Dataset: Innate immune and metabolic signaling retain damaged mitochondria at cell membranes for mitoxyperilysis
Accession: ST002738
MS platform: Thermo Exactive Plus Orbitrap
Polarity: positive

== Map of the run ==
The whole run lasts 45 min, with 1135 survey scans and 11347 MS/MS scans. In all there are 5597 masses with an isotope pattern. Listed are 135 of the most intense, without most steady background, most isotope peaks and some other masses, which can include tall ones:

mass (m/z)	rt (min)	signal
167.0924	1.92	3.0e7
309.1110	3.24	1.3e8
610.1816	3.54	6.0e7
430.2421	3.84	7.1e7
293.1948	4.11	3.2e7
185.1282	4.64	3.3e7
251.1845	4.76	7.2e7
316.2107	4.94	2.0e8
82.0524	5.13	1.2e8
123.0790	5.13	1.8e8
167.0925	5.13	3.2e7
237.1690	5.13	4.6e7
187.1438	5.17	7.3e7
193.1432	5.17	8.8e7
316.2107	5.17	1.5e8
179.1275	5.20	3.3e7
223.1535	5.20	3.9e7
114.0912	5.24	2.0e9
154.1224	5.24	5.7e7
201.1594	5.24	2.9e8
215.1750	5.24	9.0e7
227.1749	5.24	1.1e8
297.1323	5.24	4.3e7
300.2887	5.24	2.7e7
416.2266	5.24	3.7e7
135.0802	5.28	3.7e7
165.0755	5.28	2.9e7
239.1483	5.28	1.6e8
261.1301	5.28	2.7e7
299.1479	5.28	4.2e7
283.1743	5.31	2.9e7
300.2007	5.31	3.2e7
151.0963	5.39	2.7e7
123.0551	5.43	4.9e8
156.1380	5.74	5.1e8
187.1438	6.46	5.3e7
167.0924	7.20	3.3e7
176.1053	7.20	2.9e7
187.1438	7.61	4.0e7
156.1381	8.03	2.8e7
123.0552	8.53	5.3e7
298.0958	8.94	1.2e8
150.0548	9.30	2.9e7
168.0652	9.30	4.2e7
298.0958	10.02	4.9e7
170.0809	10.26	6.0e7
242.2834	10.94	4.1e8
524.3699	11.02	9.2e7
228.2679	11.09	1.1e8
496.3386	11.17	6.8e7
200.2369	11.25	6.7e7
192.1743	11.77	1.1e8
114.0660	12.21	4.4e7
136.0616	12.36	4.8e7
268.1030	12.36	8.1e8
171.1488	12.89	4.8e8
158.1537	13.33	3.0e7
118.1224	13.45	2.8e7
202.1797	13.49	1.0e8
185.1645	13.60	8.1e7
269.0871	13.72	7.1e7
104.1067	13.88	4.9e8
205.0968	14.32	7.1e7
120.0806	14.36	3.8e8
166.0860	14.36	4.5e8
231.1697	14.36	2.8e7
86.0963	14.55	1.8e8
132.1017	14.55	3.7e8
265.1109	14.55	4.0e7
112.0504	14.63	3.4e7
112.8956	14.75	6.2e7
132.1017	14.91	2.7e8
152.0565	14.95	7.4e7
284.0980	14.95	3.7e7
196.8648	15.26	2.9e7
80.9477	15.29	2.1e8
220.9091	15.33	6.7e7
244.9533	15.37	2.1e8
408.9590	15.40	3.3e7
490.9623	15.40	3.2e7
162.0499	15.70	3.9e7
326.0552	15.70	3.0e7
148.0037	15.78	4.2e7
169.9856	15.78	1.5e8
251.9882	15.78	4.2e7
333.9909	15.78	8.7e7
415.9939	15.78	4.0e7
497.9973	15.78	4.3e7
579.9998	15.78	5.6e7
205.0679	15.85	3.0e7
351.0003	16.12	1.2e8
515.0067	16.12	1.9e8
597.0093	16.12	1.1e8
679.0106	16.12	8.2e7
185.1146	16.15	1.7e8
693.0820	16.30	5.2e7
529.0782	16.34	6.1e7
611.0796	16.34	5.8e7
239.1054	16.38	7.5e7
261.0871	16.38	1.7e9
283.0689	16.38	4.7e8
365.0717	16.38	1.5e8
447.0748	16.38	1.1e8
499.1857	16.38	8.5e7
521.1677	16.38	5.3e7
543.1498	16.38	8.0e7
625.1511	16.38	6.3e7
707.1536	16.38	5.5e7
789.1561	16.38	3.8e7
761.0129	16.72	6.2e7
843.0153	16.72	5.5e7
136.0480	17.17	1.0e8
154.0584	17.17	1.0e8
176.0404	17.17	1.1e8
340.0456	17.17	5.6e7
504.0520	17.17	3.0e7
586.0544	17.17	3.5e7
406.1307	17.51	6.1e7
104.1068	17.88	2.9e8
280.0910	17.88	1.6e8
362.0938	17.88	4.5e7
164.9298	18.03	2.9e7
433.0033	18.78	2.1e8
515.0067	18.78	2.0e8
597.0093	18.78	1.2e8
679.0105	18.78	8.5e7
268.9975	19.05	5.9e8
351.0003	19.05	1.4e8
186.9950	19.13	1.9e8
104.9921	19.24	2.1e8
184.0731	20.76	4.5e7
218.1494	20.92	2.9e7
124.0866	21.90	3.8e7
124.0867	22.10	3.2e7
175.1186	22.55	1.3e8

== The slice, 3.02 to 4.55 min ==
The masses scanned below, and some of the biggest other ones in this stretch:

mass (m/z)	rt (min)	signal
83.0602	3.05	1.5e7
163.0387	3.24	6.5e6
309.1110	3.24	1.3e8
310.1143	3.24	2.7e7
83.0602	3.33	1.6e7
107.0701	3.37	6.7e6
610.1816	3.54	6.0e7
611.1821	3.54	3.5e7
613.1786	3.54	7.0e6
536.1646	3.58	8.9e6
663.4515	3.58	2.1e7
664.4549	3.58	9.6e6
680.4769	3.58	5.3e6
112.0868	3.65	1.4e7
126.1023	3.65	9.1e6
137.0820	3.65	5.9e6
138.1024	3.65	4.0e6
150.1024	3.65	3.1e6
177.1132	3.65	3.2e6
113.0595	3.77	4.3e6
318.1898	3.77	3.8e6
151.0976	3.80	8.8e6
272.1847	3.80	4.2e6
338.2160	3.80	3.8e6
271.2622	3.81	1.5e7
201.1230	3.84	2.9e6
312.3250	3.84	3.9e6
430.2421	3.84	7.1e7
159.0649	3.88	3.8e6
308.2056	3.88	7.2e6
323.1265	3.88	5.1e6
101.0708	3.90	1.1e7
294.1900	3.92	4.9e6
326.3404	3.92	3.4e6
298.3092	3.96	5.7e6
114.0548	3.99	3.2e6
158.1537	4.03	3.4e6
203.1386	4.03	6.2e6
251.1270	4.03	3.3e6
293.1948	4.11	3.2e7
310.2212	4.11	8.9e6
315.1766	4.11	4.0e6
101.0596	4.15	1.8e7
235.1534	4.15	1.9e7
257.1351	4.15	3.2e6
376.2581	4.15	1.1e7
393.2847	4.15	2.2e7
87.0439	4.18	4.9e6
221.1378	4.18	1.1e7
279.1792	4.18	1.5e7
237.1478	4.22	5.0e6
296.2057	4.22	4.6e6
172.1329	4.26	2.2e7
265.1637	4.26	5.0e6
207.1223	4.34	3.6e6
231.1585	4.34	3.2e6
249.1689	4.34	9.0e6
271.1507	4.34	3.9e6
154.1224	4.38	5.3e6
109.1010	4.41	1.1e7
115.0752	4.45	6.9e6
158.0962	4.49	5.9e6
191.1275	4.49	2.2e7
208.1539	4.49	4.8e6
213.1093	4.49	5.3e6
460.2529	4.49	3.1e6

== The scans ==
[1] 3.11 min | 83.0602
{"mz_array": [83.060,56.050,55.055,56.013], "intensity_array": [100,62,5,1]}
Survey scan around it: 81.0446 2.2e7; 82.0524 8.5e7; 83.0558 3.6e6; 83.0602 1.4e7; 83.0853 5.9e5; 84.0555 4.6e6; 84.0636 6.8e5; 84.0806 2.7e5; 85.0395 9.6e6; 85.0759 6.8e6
Likely formula C4H6N2 ([M+H]+, ion C4H7N2+). Class: Azoles.
Ranked candidates for C4H6N2 [M+H]+:
- Fomepizole, Cc1cn[nH]c1: 53%
- 4-methylimidazole, Cc1cnc[nH]1: 7%
- other: 40%
Peaks:
- 83.060 precursor
- 56.050 C3H6N+ (loss of HCN)

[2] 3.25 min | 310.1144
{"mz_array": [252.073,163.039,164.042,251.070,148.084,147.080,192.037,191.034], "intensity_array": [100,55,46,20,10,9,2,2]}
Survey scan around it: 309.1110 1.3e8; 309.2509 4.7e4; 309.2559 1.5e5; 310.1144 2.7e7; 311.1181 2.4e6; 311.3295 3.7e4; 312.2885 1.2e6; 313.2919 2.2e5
Composition C19H17O4+; not identified further. What was isolated is the M+1 isotope of that ion.

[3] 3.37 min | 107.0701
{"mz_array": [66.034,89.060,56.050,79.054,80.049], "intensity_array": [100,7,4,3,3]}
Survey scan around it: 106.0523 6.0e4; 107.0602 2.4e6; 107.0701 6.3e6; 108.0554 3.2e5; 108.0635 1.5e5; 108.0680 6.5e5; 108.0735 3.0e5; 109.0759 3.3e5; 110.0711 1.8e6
Composition C4H11O3+; not identified further. Some main peaks are unassigned, so the spectrum may be mixed.

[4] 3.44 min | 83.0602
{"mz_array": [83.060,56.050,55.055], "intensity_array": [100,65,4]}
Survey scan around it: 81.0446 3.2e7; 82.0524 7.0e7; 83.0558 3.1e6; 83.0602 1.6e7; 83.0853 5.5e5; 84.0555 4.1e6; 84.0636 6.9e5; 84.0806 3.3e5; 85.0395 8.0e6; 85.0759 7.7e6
Likely formula C4H6N2 ([M+H]+, ion C4H7N2+). Class: Azoles.
Ranked candidates for C4H6N2 [M+H]+:
- Fomepizole, Cc1cn[nH]c1: 53%
- 4-methylimidazole, Cc1cnc[nH]1: 7%
- other: 40%
Peaks:
- 83.060 precursor
- 56.050 C3H6N+ (loss of HCN)

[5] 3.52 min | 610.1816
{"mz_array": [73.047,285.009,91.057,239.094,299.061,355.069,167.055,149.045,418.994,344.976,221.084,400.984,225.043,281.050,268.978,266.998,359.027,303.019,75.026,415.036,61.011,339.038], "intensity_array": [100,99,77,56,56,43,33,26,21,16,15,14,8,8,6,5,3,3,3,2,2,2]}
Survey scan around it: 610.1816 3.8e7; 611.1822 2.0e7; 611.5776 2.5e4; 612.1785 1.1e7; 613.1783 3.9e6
Likely siloxane background ion.

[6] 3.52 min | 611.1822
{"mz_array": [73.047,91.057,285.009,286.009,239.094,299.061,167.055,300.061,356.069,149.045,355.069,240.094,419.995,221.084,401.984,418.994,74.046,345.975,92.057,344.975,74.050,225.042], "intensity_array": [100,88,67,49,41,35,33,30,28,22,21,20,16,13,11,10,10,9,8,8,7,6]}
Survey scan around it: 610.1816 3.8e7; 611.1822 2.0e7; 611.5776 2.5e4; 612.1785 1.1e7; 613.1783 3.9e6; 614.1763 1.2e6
Likely siloxane background ion.

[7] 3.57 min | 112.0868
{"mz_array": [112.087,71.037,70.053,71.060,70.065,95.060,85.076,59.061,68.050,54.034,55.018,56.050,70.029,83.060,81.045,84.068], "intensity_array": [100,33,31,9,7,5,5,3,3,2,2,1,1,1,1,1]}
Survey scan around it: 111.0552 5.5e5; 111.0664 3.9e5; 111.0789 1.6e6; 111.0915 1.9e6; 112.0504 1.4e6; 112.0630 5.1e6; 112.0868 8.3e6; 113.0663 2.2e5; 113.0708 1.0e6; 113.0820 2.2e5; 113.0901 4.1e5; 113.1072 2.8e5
Likely formula C5H9N3 ([M+H]+, ion C5H10N3+).
Peaks:
- 112.087 precursor
- 95.060 C5H7N2+ (loss of NH3)
- 85.076 C4H9N2+ (loss of HCN)
- 71.060 C3H7N2+ (loss of C2H3N)
- 70.065 C4H8N+ (loss of CH2N2)
- 68.050 C4H6N+ (loss of CH4N2)
- 59.061 C2H7N2+ (loss of C3H3N)
- 54.034 C3H4N+ (loss of C2H6N2)

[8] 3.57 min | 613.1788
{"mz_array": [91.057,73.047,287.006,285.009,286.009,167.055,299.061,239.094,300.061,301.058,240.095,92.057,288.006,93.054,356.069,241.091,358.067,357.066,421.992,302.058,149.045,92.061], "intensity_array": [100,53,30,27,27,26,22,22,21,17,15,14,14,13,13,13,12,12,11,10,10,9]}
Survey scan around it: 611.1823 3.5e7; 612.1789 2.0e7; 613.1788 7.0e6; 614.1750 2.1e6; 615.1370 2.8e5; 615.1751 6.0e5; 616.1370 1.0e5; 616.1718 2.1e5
Low-mass fragments fit 93.054 C3H9O3+.

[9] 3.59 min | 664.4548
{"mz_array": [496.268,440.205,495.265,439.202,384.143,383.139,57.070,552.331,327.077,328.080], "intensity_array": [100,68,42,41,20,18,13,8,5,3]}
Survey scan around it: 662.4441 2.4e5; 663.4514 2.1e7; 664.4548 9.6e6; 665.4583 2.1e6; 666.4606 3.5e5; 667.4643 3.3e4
Composition C42H64O4P+; not identified further. What was isolated is the M+1 isotope of that ion.

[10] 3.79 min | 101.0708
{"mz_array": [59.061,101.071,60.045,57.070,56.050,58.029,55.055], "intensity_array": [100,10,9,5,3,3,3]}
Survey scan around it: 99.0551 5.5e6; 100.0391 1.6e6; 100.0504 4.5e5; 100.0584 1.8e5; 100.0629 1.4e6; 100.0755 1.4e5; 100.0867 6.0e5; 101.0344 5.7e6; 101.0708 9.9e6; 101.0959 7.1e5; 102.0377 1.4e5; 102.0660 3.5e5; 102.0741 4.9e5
Likely formula C4H8N2O ([M+H]+, ion C4H9N2O+).
Peaks:
- 101.071 precursor
- 60.045 C2H6NO+ (loss of C2H3N)
- 59.061 C2H7N2+ (loss of C2H2O)

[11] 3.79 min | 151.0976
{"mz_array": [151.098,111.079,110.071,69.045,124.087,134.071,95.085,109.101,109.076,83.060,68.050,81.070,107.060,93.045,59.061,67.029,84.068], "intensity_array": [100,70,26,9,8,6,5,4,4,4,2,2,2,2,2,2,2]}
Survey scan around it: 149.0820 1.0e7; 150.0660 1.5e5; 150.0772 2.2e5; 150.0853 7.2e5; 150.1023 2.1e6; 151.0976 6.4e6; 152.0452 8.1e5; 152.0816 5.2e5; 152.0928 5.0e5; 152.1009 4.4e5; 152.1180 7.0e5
Composition C7H11N4+; not identified further.
Peaks:
- 151.098 precursor
- 134.071 C7H8N3+ (loss of NH3)
- 124.087 C6H10N3+ (loss of HCN)
- 110.071 C5H8N3+ (loss of C2H3N)
- 109.076 C6H9N2+ (loss of CH2N2)
- 83.060 C4H7N2+ (loss of C3H4N2)
- 69.045 C3H5N2+ (loss of C4H6N2)

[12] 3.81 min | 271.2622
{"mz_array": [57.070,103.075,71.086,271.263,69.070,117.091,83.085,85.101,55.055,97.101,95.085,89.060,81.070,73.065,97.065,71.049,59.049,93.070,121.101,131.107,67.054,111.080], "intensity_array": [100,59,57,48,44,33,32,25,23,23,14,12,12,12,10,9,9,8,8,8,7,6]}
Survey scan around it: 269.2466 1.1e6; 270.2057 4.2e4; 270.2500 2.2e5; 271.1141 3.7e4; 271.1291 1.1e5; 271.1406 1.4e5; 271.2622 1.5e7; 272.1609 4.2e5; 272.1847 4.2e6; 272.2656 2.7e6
Likely formula C17H34O2 ([M+H]+, ion C17H35O2+). Class: Fatty Acyls.
Ranked candidates for C17H34O2 [M+H]+:
- Methyl hexadecanoate, CCCCCCCCCCCCCCCC(=O)OC: 19%
- other: 81%
Peaks:
- 271.263 precursor
- 131.107 C7H15O2+
- 121.101 C9H13+
- 117.091 C6H13O2+
- 111.080 C7H11O+
- 103.075 C5H11O2+
- 97.101 C7H13+
- 97.065 C6H9O+
- 95.085 C7H11+
- 93.070 C7H9+
- 85.101 C6H13+
- 83.085 C6H11+
- 81.070 C6H9+
- 73.065 C4H9O+
- 71.086 C5H11+
- 71.049 C4H7O+
- 69.070 C5H9+
- 67.054 C5H7+
- 59.049 C3H7O+
- 57.070 C4H9+
- 55.055 C4H7+

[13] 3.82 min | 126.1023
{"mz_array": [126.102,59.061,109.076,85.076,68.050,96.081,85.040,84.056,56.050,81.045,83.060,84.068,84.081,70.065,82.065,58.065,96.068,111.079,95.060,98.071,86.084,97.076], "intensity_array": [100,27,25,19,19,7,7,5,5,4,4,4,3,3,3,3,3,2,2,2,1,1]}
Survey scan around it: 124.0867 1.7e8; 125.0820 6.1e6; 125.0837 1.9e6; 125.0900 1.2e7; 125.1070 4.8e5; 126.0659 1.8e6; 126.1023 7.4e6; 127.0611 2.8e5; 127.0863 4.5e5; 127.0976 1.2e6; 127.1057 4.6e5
Composition C6H12N3+; not identified further.
Peaks:
- 126.102 precursor
- 109.076 C6H9N2+ (loss of NH3)
- 98.071 C4H8N3+ (loss of C2H4)
- 97.076 C5H9N2+ (loss of CH3N)
- 95.060 C5H7N2+ (loss of CH5N)
- 85.076 C4H9N2+ (loss of C2H3N)
- 84.081 C5H10N+ (loss of CH2N2)
- 84.056 C3H6N3+ (loss of C3H6)
- 83.060 C4H7N2+ (loss of C2H5N)
- 82.065 C5H8N+ (loss of CH4N2)
- 81.045 C4H5N2+ (loss of C2H7N)
- 70.065 C4H8N+ (loss of C2H4N2)
- 68.050 C4H6N+ (loss of C2H6N2)
- 59.061 C2H7N2+ (loss of C4H5N)
- 58.065 C3H8N+ (loss of C3H4N2)
- 56.050 C3H6N+ (loss of C3H6N2)

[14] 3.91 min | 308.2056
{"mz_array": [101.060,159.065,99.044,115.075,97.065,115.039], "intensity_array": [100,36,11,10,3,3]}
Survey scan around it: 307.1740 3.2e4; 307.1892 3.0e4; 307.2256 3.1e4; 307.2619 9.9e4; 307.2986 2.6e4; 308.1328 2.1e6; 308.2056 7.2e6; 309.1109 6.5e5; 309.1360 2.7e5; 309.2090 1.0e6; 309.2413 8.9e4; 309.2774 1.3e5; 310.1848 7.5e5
Composition C14H30NO6+; not identified further.
Peaks:
- 159.065 C7H11O4+
- 115.075 C6H11O2+
- 101.060 C5H9O2+
- 99.044 C5H7O2+

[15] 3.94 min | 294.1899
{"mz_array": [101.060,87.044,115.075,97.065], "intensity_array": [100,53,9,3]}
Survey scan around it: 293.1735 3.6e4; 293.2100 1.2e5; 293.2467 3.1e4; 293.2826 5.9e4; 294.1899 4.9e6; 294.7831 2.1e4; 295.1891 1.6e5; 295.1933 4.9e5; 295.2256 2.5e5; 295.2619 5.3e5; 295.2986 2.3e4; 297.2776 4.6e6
Composition C13H28NO6+; not identified further.
Peaks:
- 115.075 C6H11O2+
- 101.060 C5H9O2+
- 87.044 C4H7O2+

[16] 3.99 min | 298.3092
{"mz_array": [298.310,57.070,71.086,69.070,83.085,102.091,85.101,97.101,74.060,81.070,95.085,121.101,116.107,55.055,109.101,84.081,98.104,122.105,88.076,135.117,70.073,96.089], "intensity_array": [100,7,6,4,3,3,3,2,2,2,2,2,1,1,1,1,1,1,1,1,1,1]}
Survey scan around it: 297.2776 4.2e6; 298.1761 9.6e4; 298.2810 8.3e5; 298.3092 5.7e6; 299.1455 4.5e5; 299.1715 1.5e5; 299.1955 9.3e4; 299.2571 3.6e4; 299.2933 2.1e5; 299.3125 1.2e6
Best ion formula, uncertain: C19H40NO+. The call may need more than this one scan.
Peaks:
- 298.310 precursor
- 135.117 C10H15+
- 121.101 C9H13+
- 116.107 C6H14NO+
- 109.101 C8H13+
- 102.091 C5H12NO+
- 97.101 C7H13+
- 95.085 C7H11+
- 88.076 C4H10NO+
- 85.101 C6H13+
- 84.081 C5H10N+
- 83.085 C6H11+
- 81.070 C6H9+
- 74.060 C3H8NO+
- 71.086 C5H11+
- 69.070 C5H9+
- 57.070 C4H9+
- 55.055 C4H7+

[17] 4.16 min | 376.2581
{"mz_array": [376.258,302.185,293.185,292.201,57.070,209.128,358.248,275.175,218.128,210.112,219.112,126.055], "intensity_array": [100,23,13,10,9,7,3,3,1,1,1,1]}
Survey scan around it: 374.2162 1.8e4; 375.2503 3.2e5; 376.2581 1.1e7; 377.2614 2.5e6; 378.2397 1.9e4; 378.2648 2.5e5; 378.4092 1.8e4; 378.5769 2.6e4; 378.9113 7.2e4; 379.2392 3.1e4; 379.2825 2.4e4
Composition C21H34N3O3+; not identified further. Class: Benzene and substituted derivatives.
Peaks:
- 376.258 precursor
- 358.248 C21H32N3O2+ (loss of H2O)
- 302.185 C17H24N3O2+ (loss of C4H10O)
- 293.185 C16H25N2O3+ (loss of C5H9N)
- 292.201 C16H26N3O2+ (loss of C5H8O)
- 275.175 C16H23N2O2+
- 218.128 C12H16N3O+
- 209.128 C11H17N2O2+
- 57.070 C4H9+

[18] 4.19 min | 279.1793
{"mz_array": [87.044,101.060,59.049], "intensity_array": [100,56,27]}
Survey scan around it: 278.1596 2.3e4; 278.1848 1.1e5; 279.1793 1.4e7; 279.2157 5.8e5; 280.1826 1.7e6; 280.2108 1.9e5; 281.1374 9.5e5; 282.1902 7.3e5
Likely formula C13H26O6 ([M+H]+, ion C13H27O6+).
Peaks:
- 101.060 C5H9O2+
- 87.044 C4H7O2+
- 59.049 C3H7O+

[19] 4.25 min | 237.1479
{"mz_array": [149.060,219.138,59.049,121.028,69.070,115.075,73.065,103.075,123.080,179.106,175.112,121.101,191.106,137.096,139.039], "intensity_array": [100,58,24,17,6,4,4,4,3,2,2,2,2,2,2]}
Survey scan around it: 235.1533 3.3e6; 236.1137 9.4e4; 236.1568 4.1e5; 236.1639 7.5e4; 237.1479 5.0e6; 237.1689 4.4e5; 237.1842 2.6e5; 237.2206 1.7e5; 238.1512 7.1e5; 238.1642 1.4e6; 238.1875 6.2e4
Composition C14H21O3+; not identified further.
Peaks:
- 219.138 C14H19O2+ (loss of H2O)
- 149.060 C9H9O2+ (loss of C5H12O)
- 121.028 C7H5O2+
- 115.075 C6H11O2+
- 73.065 C4H9O+
- 69.070 C5H9+
- 59.049 C3H7O+

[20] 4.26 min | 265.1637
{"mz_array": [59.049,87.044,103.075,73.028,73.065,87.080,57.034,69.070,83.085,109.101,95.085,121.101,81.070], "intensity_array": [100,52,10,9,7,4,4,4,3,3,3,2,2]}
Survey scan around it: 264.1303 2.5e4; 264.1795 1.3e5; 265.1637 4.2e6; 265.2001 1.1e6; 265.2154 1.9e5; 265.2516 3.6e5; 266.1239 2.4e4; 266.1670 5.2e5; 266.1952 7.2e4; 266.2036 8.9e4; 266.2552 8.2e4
Composition C12H25O6+; not identified further.
Peaks:
- 103.075 C5H11O2+
- 87.080 C5H11O+
- 87.044 C4H7O2+
- 73.065 C4H9O+
- 73.028 C3H5O2+
- 59.049 C3H7O+

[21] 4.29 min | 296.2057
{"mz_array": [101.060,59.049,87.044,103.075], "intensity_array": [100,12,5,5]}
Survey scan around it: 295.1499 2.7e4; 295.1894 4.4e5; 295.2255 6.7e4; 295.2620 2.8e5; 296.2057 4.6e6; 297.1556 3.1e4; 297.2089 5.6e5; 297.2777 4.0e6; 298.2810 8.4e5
Comes out with scan 18, and the two masses fit one molecule, C13H26O6, as [M+H]+ there and [M+NH4]+ here. So this ion is probably C13H30NO6+.
Peaks:
- 103.075 C5H11O2+
- 101.060 C5H9O2+
- 87.044 C4H7O2+
- 59.049 C3H7O+

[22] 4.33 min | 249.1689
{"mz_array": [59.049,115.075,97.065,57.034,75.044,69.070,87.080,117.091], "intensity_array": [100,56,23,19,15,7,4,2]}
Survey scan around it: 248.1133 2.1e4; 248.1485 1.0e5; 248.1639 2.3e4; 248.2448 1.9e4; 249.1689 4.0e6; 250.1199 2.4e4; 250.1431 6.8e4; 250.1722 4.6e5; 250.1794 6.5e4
Likely formula C12H24O5 ([M+H]+, ion C12H25O5+).
Peaks:
- 115.075 C6H11O2+
- 97.065 C6H9O+
- 75.044 C3H7O2+
- 69.070 C5H9+
- 59.049 C3H7O+
- 57.034 C3H5O+

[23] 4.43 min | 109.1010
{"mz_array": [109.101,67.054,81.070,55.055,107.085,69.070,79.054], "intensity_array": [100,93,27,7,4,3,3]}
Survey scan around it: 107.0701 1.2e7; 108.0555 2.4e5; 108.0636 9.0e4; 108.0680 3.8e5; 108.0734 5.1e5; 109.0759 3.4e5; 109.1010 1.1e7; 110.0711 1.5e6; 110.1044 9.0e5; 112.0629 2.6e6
Composition C8H13+; not identified further.
Peaks:
- 109.101 precursor
- 81.070 C6H9+ (loss of C2H4)
- 67.054 C5H7+ (loss of C3H6)
- 55.055 C4H7+ (loss of C4H6)

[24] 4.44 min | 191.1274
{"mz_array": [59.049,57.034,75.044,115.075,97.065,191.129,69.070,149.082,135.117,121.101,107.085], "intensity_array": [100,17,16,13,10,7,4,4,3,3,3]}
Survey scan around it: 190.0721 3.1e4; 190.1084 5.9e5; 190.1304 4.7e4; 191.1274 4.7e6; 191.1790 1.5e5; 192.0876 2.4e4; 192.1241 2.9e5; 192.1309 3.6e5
Likely formula C9H18O4 ([M+H]+, ion C9H19O4+).
Peaks:
- 191.129 precursor
- 115.075 C6H11O2+ (loss of C3H8O2)
- 97.065 C6H9O+
- 75.044 C3H7O2+
- 69.070 C5H9+
- 59.049 C3H7O+
- 57.034 C3H5O+

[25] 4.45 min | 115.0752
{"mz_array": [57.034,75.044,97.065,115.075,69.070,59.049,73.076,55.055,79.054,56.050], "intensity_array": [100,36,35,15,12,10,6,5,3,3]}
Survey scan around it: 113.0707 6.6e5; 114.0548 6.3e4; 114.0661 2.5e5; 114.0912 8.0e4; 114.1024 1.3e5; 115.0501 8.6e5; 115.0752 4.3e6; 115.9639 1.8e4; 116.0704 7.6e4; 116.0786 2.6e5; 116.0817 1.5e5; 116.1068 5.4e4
Comes out with scan 24, which has this ion among its fragments, so it may be a piece broken off in the ion source. From this scan alone: Composition C6H11O2+; not identified further.
Peaks:
- 115.075 precursor
- 97.065 C6H9O+ (loss of H2O)
- 75.044 C3H7O2+ (loss of C3H4)
- 69.070 C5H9+ (loss of CH2O2)
- 59.049 C3H7O+ (loss of C3H4O)
- 57.034 C3H5O+ (loss of C3H6O)
- 55.055 C4H7+ (loss of C2H4O2)

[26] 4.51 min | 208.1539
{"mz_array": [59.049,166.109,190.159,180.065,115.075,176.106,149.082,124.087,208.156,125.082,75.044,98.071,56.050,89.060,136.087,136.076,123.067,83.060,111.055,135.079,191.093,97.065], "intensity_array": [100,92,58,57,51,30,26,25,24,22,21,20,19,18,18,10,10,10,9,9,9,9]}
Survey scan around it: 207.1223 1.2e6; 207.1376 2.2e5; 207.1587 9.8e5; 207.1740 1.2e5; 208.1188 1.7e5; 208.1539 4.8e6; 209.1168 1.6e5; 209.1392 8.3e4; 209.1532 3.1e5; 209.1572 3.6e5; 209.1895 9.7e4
Elutes with scan 24, and together they fit one molecule, C9H18O4, as [M+H]+ there and [M+NH4]+ here. So this ion is probably C9H22NO4+.

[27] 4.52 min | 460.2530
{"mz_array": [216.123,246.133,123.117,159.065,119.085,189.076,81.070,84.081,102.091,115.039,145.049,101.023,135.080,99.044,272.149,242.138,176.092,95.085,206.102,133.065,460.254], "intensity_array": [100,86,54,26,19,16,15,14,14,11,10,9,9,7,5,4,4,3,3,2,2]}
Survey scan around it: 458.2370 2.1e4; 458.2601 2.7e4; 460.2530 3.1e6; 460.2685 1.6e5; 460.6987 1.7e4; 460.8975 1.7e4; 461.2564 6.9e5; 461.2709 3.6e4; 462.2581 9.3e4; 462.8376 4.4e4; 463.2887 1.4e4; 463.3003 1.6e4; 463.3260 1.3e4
Likely formula C22H37NO9 ([M+H]+, ion C22H38NO9+).
Ranked candidates for C22H37NO9 [M+H]+:
- COC(=O)CCC(=O)OC1CC(C)(C)N(CCOC(=O)CCC(=O)OCCO)C(C)(C)C1 (in silico): 20%
- other: 80%
Peaks:
- 460.254 precursor
- 272.149 C13H22NO5+
- 246.133 C11H20NO5+
- 242.138 C12H20NO4+
- 216.123 C10H18NO4+
- 189.076 C8H13O5+
- 176.092 C7H14NO4+
- 159.065 C7H11O4+
- 145.049 C6H9O4+
- 135.080 C9H11O+
- 123.117 C9H15+
- 119.085 C9H11+
- 115.039 C5H7O3+
- 102.091 C5H12NO+
- 101.023 C4H5O3+
- 99.044 C5H7O2+
- 84.081 C5H10N+
- 81.070 C6H9+

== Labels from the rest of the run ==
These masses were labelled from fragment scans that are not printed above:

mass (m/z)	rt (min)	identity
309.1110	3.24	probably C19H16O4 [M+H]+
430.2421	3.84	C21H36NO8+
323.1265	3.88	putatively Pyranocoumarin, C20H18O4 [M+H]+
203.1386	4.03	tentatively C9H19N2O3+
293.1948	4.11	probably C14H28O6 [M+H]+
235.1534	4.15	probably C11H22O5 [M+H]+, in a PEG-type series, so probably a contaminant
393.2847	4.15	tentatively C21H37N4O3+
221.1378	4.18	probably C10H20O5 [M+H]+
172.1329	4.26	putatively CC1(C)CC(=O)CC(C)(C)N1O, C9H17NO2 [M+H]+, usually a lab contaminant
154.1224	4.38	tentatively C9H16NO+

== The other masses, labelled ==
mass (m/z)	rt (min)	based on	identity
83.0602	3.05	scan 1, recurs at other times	probably C4H6N2 [M+H]+ (perhaps background, or a peak's tail)
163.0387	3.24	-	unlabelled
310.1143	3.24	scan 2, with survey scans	probably an isotope peak of 309.1110
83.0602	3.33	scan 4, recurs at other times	probably C4H6N2 [M+H]+ (perhaps background, or a peak's tail)
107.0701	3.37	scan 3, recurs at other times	probably C4H11O3+ (the spectrum may be mixed) (perhaps background, or a peak's tail)
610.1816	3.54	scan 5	probably a siloxane background ion
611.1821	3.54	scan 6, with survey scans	probably an isotope peak of 610.1816
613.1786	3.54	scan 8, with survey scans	probably an isotope peak of 610.1816
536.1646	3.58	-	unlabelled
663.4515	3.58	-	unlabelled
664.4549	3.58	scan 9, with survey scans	probably an isotope peak of 663.4515
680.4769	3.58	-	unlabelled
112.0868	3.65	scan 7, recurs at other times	probably C5H9N3 [M+H]+ (perhaps background, or a peak's tail)
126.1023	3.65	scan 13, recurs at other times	C6H12N3+ (perhaps background, or a peak's tail)
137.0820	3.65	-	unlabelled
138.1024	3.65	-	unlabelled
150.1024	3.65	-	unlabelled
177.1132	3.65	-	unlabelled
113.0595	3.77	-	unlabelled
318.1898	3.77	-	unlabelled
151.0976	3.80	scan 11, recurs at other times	C7H11N4+ (perhaps background, or a peak's tail)
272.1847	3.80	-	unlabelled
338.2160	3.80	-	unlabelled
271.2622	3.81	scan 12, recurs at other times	probably C17H34O2 [M+H]+ (perhaps background, or a peak's tail)
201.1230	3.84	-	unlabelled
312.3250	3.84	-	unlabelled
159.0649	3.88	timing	probably an in-source fragment of the molecule that gives 308.2056 (C14H30NO6+)
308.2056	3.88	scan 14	C14H30NO6+
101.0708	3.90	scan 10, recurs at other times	probably C4H8N2O [M+H]+ (perhaps background, or a peak's tail)
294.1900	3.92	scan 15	C13H28NO6+
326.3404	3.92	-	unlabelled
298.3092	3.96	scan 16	tentatively C19H40NO+
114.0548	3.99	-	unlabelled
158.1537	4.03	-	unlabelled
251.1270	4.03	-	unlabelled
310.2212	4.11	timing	probably [M+NH4]+ of the molecule that gives 293.1948 (C14H28O6)
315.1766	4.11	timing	probably [M+Na]+ of the molecule that gives 293.1948 (C14H28O6)
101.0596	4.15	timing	probably an in-source fragment of the molecule that gives 279.1792 (C13H26O6), in a PEG-type series, so probably a contaminant
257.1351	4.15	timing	probably [M+Na]+ of the molecule that gives 235.1534 (C11H22O5), in a PEG-type series, so probably a contaminant
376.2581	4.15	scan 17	C21H34N3O3+
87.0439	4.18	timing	probably an in-source fragment of the molecule that gives 279.1792 (C13H26O6), in a PEG-type series, so probably a contaminant
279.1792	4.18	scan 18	probably C13H26O6 [M+H]+, in a PEG-type series, so probably a contaminant
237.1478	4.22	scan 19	C14H21O3+
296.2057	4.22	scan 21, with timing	probably [M+NH4]+ of the molecule that gives 279.1792 (C13H26O6), in a PEG-type series, so probably a contaminant
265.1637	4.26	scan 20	C12H25O6+
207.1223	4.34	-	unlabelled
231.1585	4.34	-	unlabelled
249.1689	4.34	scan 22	probably C12H24O5 [M+H]+
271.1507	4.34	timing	probably [M+Na]+ of the molecule that gives 249.1689 (C12H24O5)
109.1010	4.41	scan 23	C8H13+
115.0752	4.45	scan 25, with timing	C6H11O2+, probably an in-source fragment of the molecule that gives 191.1275 (C9H18O4), in a PEG-type series, so probably a contaminant
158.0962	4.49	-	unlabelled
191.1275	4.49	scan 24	probably C9H18O4 [M+H]+, in a PEG-type series, so probably a contaminant
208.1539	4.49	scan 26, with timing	probably [M+NH4]+ of the molecule that gives 191.1275 (C9H18O4), in a PEG-type series, so probably a contaminant
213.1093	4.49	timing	probably [M+Na]+ of the molecule that gives 191.1275 (C9H18O4), in a PEG-type series, so probably a contaminant
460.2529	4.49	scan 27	probably C22H37NO9 [M+H]+

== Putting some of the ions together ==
- At 4.11 min, 3 masses probably come from one molecule, C14H28O6: 293.1948 [M+H]+, 315.1766 [M+Na]+ and 310.2212 [M+NH4]+.
- At 4.15 min, 2 masses probably come from one molecule, C11H22O5, in a PEG-type series, so probably a contaminant: 235.1534 [M+H]+ and 257.1351 [M+Na]+.
- At 4.18 min, 4 masses probably come from one molecule, C13H26O6, in a PEG-type series, so probably a contaminant: 279.1792 [M+H]+, 296.2057 [M+NH4]+, 87.0439 fragment and 101.0596 fragment.
- At 4.34 min, 2 masses probably come from one molecule, C12H24O5: 249.1689 [M+H]+ and 271.1507 [M+Na]+.
- At 4.49 min, 4 masses probably come from one molecule, C9H18O4, in a PEG-type series, so probably a contaminant: 191.1275 [M+H]+, 213.1093 [M+Na]+, 208.1539 [M+NH4]+ and 115.0752 fragment.